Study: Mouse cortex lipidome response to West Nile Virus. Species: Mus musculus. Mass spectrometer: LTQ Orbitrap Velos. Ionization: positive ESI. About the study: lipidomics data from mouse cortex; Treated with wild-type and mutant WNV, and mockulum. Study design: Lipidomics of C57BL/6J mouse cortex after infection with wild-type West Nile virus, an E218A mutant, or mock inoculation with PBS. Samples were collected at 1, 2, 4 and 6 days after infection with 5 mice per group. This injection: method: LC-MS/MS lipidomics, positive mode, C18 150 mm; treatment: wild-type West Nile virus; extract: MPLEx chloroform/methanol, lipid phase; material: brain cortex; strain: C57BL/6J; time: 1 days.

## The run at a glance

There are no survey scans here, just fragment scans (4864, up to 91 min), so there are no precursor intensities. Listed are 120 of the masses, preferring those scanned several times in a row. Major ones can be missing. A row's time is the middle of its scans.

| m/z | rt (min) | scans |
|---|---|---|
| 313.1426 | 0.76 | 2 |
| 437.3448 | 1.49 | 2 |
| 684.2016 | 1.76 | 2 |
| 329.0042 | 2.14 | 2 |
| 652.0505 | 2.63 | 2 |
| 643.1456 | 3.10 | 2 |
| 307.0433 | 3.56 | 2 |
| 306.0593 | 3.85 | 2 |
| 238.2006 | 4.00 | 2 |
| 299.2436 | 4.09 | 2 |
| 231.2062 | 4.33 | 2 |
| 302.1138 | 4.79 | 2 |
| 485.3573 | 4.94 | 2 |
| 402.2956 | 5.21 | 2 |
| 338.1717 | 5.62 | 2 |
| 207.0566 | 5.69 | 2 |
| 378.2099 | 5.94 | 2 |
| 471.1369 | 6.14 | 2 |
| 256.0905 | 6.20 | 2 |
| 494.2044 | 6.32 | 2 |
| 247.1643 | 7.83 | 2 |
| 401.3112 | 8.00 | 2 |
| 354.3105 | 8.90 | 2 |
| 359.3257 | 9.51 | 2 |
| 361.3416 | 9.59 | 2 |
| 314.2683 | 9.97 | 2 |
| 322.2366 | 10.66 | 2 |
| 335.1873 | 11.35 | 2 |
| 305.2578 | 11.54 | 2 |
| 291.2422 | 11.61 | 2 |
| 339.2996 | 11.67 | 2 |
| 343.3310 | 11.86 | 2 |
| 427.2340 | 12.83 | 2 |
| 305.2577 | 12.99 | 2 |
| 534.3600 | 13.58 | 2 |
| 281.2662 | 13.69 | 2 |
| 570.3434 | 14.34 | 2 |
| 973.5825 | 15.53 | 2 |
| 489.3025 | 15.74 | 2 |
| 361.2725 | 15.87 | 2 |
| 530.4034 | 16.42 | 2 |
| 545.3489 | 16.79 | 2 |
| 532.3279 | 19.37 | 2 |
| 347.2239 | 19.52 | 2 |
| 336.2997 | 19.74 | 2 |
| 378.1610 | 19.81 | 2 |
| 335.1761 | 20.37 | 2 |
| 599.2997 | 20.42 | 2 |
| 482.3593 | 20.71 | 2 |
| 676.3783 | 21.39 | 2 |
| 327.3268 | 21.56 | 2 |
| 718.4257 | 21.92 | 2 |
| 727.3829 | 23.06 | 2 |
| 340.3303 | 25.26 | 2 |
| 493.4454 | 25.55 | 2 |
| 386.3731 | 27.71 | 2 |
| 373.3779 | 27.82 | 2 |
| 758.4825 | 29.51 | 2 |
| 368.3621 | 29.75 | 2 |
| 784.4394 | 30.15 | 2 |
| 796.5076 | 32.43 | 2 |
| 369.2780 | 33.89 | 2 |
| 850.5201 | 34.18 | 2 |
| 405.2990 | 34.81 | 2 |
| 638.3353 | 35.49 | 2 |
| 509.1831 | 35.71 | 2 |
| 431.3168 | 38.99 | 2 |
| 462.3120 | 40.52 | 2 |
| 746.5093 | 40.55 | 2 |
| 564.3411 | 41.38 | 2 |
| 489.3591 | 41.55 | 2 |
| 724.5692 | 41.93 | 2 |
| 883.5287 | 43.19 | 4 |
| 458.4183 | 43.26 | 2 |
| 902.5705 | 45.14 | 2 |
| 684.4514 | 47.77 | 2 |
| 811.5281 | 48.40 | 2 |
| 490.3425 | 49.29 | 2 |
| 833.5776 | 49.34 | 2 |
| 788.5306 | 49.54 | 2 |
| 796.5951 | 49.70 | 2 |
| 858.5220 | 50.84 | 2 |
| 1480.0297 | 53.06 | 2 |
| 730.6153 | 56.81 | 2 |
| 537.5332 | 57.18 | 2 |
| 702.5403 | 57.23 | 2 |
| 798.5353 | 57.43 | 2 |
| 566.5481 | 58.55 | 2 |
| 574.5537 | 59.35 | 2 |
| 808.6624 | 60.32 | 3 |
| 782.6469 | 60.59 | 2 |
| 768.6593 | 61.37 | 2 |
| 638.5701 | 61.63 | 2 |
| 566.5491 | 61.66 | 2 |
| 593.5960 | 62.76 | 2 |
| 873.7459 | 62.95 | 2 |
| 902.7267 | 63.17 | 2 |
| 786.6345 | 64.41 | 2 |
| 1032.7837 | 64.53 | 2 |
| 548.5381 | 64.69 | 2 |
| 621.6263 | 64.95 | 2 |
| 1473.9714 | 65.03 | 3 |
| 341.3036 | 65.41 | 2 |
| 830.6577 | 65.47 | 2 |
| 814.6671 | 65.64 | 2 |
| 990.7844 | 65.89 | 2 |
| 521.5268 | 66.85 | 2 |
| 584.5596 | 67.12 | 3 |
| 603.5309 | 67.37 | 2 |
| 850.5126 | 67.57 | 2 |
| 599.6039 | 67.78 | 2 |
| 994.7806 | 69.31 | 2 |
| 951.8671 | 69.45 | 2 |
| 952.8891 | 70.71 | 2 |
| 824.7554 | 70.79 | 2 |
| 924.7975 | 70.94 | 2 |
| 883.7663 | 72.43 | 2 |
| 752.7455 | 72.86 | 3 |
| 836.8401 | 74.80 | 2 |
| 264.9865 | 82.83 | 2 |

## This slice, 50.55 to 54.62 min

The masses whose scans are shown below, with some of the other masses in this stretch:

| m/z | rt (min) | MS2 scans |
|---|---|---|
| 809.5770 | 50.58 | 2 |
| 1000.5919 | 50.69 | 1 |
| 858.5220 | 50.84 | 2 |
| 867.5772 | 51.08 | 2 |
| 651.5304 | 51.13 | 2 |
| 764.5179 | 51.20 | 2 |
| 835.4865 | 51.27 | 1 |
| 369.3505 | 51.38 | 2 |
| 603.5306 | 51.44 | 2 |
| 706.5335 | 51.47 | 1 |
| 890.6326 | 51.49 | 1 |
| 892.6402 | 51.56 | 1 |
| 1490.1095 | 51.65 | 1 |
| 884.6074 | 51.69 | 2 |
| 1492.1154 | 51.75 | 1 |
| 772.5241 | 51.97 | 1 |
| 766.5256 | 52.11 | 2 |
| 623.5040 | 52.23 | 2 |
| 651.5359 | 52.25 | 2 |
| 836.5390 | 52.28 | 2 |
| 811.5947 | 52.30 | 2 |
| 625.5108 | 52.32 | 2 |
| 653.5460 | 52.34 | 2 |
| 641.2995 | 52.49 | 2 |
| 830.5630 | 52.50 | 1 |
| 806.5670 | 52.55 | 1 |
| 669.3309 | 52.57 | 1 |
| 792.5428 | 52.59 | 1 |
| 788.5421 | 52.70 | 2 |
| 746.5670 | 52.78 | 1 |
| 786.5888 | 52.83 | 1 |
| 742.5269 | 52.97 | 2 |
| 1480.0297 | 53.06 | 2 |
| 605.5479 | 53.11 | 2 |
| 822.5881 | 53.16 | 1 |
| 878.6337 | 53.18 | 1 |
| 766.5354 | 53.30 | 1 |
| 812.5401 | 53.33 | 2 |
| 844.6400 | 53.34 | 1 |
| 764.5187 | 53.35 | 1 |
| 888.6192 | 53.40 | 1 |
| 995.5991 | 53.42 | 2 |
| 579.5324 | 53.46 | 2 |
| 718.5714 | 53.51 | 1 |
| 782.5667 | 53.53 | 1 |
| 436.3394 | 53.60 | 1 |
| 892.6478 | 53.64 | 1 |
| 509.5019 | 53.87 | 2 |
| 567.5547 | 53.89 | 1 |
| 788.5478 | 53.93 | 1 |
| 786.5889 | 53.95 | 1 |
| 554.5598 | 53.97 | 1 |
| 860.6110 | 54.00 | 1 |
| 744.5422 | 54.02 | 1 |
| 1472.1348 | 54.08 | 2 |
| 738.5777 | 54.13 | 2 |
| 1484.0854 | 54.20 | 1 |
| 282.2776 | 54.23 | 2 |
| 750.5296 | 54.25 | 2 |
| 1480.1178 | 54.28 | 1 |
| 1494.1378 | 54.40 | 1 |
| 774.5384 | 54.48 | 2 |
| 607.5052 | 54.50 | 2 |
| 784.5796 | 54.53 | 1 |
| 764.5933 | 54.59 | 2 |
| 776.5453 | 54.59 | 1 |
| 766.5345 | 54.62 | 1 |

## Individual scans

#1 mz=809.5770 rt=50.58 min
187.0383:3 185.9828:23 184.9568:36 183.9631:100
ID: A weak lead: PE 40:6, C45H78NO8P, [M+NH4]+. This scan alone may not settle the call.
Assigned peaks: 185.9828 = C5H3N2O4P+•; 183.9631 = C2H3NO7P+

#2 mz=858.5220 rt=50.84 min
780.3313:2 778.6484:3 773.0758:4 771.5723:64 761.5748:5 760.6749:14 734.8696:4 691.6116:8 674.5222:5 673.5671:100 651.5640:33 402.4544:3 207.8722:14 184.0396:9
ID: Likely formula C46H78NO10P ([M+Na]+, ion C46H78NNaO10P+). Likely class: Glycerophospholipids. This scan alone may not settle the call.
Assigned peaks: 673.5671 = C43H78O3P+ loss of C3NNaO7; 184.0396 = C11H6NO2+

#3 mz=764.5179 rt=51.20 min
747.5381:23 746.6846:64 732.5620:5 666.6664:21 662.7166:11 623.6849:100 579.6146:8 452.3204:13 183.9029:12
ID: Composition C43H75NO8P+; not identified further. This scan alone may not settle the call. Some main peaks are unassigned, so the spectrum may be mixed.

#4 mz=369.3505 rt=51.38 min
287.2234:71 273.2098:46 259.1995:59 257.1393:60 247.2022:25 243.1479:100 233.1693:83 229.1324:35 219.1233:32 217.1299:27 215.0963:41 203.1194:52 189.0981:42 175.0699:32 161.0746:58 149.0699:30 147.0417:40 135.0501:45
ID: Composition C27H45+; not identified further. This scan alone may not settle the call. Some main peaks are unassigned, so the spectrum may be mixed.

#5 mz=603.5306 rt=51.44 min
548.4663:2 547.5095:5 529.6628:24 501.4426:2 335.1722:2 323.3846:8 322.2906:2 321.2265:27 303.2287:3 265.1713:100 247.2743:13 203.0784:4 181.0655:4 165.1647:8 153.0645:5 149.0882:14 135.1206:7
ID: Composition C39H71O4+; not identified further. This scan alone may not settle the call.

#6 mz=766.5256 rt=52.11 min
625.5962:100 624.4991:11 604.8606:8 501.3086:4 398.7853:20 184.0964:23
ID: Ion formula probably C43H75NO8P+. The selected precursor is its M+2 isotope peak.

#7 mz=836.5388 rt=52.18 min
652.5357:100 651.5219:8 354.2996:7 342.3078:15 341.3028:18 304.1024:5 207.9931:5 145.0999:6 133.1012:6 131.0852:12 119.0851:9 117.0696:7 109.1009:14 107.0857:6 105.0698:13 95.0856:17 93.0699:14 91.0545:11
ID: Composition C46H79NO10P+; not identified further.

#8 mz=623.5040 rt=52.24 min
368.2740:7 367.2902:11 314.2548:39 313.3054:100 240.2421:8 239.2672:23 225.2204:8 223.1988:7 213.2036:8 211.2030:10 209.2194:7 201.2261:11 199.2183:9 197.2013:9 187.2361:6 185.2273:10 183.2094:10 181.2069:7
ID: Composition C41H67O4+; not identified further. This scan alone may not settle the call. Some main peaks are unassigned, so the spectrum may be mixed.

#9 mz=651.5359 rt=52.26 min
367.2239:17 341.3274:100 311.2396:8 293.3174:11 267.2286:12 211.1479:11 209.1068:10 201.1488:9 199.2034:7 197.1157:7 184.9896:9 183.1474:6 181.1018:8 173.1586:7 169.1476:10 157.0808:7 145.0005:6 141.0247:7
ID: Composition C43H71O4+; not identified further. This scan alone may not settle the call. Some main peaks are unassigned, so the spectrum may be mixed.

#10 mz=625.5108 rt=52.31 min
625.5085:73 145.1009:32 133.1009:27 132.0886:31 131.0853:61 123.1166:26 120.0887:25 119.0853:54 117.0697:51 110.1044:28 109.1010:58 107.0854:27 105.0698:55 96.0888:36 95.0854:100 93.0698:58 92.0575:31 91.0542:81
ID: Low-mass fragments fit 145.1009 C11H13+, 133.1009 C10H13+, 131.0853 C10H11+, 123.1166 C9H15+, 119.0853 C9H11+, 117.0697 C9H9+, 109.1010 C8H13+, 107.0854 C8H11+, 105.0698 C8H9+, 95.0854 C7H11+, 93.0698 C7H9+, 91.0542 C7H7+. Often a marker: 91.0542 (benzyl or tropylium); isomers are possible. No formula scored well. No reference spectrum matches.

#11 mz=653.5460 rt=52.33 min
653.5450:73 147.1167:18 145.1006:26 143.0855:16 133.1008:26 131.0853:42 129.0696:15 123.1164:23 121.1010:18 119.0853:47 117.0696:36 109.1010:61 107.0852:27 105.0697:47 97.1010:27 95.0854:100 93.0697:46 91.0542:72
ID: Low-mass fragments fit 147.1167 C11H15+, 145.1006 C11H13+, 143.0855 C11H11+, 133.1008 C10H13+, 131.0853 C10H11+, 129.0696 C10H9+, 123.1164 C9H15+, 121.1010 C9H13+, 119.0853 C9H11+, 117.0696 C9H9+, 109.1010 C8H13+, 107.0852 C8H11+, 105.0697 C8H9+, 97.1010 C7H13+, 95.0854 C7H11+, 93.0697 C7H9+, 91.0542 C7H7+. Often a marker: 91.0542 (benzyl or tropylium); isomers are possible. Tentative formulas, best first: C43H73O4+, score 0.21. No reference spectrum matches. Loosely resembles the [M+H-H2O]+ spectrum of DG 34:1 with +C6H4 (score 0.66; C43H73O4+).

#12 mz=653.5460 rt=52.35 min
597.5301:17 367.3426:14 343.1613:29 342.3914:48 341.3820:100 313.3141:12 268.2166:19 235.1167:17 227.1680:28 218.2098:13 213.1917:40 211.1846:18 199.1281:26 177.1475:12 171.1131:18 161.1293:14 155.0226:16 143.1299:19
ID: Composition C43H73O4+; not identified further. This scan alone may not settle the call. Some main peaks are unassigned, so the spectrum may be mixed.

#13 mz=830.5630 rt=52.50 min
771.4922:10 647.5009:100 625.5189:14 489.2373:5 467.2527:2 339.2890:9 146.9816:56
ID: Likely formula C46H82NO8P ([M+Na]+, ion C46H82NNaO8P+). Likely class: Glycerophospholipids.
Assigned peaks: 771.4922 = C43H73NaO8P+ loss of C3H9N; 625.5189 = C41H69O4+; 489.2373 = C25H39NaO6P+; 339.2890 = C21H39O3+; 146.9816 = C2H5NaO4P+

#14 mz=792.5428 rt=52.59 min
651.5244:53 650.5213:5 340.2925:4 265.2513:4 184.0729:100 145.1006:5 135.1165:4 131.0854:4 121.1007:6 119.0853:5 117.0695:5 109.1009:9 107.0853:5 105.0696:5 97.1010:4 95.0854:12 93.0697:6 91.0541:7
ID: Ion formula probably C45H77NO8P+. The selected precursor is its M+2 isotope peak.

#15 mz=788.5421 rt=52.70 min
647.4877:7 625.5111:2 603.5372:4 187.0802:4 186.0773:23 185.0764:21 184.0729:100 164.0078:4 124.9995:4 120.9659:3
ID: [M+H]+ of PS 36:2, C42H78NO10P.
Assigned peaks: 647.4877 = C39H67O7+; 184.0729 = C5H15NO4P+

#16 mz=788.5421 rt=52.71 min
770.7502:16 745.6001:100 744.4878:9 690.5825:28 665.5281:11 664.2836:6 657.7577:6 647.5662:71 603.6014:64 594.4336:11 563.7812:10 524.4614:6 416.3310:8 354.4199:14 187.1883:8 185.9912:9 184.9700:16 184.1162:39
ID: Composition C42H79NO10P+; not identified further. This scan alone may not settle the call. Some main peaks are unassigned, so the spectrum may be mixed.

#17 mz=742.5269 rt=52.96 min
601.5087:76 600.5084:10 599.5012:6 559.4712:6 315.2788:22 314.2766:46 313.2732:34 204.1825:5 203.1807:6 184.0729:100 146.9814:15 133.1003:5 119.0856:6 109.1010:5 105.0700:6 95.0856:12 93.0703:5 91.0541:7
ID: Ion formula probably C41H75NO8P+. Likely class: Glycerophospholipids. The selected precursor is its M+2 isotope peak.

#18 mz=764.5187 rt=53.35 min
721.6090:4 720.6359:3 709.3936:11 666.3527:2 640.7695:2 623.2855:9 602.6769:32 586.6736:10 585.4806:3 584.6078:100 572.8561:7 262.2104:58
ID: Ion formula probably C43H75NO8P+. This scan alone may not settle the call. Some main peaks are unassigned, so the spectrum may be mixed.

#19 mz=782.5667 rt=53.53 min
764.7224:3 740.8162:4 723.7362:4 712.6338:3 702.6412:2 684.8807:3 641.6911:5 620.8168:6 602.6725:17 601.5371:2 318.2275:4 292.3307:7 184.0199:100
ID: Ion formula probably C44H81NO8P+.

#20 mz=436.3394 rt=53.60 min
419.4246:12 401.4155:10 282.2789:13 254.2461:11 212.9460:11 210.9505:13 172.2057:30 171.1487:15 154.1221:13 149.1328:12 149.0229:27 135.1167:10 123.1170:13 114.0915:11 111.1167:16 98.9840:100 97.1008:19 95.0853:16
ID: Ion formula probably C26H46NO4+. The call may need more than this one scan.
Assigned peaks: 282.2789 = C18H36NO+ loss of C8H10O3; 172.2057 = C11H26N+; 154.1221 = C9H16NO+; 149.1328 = C11H17+; 149.0229 = C8H5O3+; 135.1167 = C10H15+; 123.1170 = C9H15+; 111.1167 = C8H15+; 97.1008 = C7H13+; 95.0853 = C7H11+

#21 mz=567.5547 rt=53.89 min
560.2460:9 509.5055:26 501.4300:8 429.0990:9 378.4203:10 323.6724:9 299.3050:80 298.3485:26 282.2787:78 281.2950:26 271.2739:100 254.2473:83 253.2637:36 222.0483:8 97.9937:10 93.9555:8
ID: Tentative formulas, best first: C34H71N4O2+, score 0.35. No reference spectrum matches.

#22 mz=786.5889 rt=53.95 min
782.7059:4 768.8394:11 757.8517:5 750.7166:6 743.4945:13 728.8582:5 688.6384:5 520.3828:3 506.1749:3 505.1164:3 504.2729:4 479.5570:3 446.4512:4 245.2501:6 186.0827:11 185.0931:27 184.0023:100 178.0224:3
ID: A weak lead: PC 36:3, C44H82NO8P, [M+H]+. The selected precursor is its M+2 isotope peak.

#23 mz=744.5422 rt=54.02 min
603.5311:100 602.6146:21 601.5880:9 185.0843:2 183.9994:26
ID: Probably PE 36:3, C41H76NO8P, as [M+H]+. The selected precursor is its M+2 isotope peak.

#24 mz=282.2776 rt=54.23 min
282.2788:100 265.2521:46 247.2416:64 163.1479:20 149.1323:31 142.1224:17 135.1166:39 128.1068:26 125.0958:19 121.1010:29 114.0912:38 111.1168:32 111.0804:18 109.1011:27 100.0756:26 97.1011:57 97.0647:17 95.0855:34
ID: A weak lead: FA 18:1 amide, C18H35NO, [M+H]+.
Assigned peaks: 282.2788 = precursor; 265.2521 = C18H33O+ loss of NH3; 247.2416 = C18H31+ loss of H2O + NH3; 149.1323 = C11H17+; 142.1224 = C8H16NO+ loss of C10H20; 135.1166 = C10H15+; 128.1068 = C7H14NO+ loss of C11H22; 125.0958 = C8H13O+ loss of C10H23N; 121.1010 = C9H13+; 114.0912 = C6H12NO+ loss of C12H24; 111.1168 = C8H15+ loss of C10H21NO; 111.0804 = C7H11O+ loss of C11H25N; 109.1011 = C8H13+ loss of C10H23NO; 100.0756 = C5H10NO+ loss of C13H26; 97.1011 = C7H13+ loss of C11H23NO; 97.0647 = C6H9O+ loss of C12H27N; 95.0855 = C7H11+ loss of C11H25NO

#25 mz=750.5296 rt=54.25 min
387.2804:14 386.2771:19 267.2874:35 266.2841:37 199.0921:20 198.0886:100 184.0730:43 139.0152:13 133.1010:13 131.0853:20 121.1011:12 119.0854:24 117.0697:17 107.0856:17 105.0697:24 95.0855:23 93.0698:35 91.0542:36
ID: Low-mass fragments fit 133.1010 C10H13+, 131.0853 C10H11+, 121.1011 C9H13+, 119.0854 C9H11+, 117.0697 C9H9+, 107.0856 C8H11+, 105.0697 C8H9+, 95.0855 C7H11+, 93.0698 C7H9+, 91.0542 C7H7+. Often a marker: 91.0542 (benzyl or tropylium); isomers are possible. No formula scored well. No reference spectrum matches.

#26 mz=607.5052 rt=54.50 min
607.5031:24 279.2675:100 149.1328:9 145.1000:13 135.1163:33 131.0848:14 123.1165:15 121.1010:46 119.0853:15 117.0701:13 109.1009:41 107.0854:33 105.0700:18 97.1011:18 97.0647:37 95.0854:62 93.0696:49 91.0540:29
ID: Ion formula probably C41H67O3+.
Assigned peaks: 607.5031 = precursor; 279.2675 = C19H35O+; 149.1328 = C11H17+; 135.1163 = C10H15+; 131.0848 = C10H11+; 123.1165 = C9H15+; 121.1010 = C9H13+; 119.0853 = C9H11+; 117.0701 = C9H9+; 109.1009 = C8H13+; 107.0854 = C8H11+; 105.0700 = C8H9+; 97.1011 = C7H13+; 97.0647 = C6H9O+; 95.0854 = C7H11+; 93.0696 = C7H9+; 91.0540 = C7H7+

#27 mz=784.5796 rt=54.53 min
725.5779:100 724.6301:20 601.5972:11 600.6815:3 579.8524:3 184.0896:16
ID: Ion formula probably C44H83NO8P+. This scan alone may not settle the call.

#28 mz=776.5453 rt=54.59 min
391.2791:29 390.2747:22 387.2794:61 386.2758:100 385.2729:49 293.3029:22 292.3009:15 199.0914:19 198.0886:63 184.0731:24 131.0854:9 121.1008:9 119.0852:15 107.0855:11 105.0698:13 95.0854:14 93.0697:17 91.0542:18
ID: Ion formula probably C45H77NO7P+. The selected precursor is its M+2 isotope peak.

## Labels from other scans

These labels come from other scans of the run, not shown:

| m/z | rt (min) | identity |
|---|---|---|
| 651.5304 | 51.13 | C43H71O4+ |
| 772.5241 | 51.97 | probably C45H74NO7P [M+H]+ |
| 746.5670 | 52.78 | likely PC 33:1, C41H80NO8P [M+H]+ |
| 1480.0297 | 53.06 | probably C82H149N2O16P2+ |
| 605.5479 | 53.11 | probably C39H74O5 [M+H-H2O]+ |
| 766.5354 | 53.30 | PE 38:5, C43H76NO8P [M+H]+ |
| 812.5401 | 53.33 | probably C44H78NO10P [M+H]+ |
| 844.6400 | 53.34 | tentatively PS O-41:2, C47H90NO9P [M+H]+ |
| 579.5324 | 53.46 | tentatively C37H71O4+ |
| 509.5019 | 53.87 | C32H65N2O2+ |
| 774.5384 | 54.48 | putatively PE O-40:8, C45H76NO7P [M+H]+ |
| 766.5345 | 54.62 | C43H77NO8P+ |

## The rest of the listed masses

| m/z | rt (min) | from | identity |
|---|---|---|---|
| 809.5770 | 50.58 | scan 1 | tentatively PE 40:6, C45H78NO8P [M+NH4]+ |
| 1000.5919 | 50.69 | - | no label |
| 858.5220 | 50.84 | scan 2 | probably C46H78NO10P [M+Na]+ |
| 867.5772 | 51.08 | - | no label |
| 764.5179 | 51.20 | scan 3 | probably C43H75NO8P+ (the spectrum may be mixed) |
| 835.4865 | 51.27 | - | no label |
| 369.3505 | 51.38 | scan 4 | probably C27H45+ (the spectrum may be mixed) |
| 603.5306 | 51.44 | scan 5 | probably C39H71O4+ |
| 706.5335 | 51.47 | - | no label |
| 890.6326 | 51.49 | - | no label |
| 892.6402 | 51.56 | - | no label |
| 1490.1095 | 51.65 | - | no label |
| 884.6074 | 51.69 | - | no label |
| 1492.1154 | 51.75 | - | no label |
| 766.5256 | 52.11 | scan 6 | perhaps an isotope peak of C43H75NO8P+ |
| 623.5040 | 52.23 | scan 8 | probably C41H67O4+ (the spectrum may be mixed) |
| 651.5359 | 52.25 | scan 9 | probably C43H71O4+ (the spectrum may be mixed) |
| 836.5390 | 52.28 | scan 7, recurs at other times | probably C46H79NO10P+ (perhaps background, or a peak's tail) |
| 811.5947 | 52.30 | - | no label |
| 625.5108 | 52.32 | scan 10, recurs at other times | no label (perhaps background, or a peak's tail) |
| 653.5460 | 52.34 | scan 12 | probably C43H73O4+ (the spectrum may be mixed) |
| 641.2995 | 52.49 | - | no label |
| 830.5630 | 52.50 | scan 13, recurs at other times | probably C46H82NO8P [M+Na]+ (perhaps background, or a peak's tail) |
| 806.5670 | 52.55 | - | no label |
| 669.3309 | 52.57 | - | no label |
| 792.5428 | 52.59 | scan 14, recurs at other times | perhaps an isotope peak of C45H77NO8P+ (perhaps background, or a peak's tail) |
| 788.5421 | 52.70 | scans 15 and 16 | PS 36:2, C42H78NO10P [M+H]+ |
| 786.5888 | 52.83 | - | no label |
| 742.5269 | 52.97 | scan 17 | perhaps an isotope peak of C41H75NO8P+ |
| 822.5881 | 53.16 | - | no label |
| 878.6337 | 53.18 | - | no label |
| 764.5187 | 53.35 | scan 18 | tentatively C43H75NO8P+ (the spectrum may be mixed) |
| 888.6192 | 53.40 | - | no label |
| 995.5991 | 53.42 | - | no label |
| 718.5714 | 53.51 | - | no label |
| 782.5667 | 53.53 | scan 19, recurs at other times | tentatively C44H81NO8P+ (perhaps background, or a peak's tail) |
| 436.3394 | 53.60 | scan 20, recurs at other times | tentatively C26H46NO4+ (perhaps background, or a peak's tail) |
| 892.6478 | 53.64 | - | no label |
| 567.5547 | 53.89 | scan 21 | no label |
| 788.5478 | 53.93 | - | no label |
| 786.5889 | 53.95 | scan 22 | perhaps an isotope peak of C44H83NO8P+ |
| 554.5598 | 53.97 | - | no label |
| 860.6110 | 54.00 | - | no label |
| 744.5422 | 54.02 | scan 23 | perhaps an isotope peak of C41H77NO8P+ |
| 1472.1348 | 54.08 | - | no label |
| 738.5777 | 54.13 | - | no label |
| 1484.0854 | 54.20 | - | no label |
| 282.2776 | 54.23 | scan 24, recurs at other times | tentatively FA 18:1 amide, C18H35NO [M+H]+, usually a lab contaminant (perhaps background, or a peak's tail) |
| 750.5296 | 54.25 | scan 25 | no label |
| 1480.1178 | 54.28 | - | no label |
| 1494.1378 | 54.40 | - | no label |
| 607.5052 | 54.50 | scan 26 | tentatively C41H67O3+ |
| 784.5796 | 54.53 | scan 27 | tentatively C44H83NO8P+ |
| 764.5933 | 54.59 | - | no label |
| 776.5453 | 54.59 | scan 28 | perhaps an isotope peak of C45H77NO7P+ |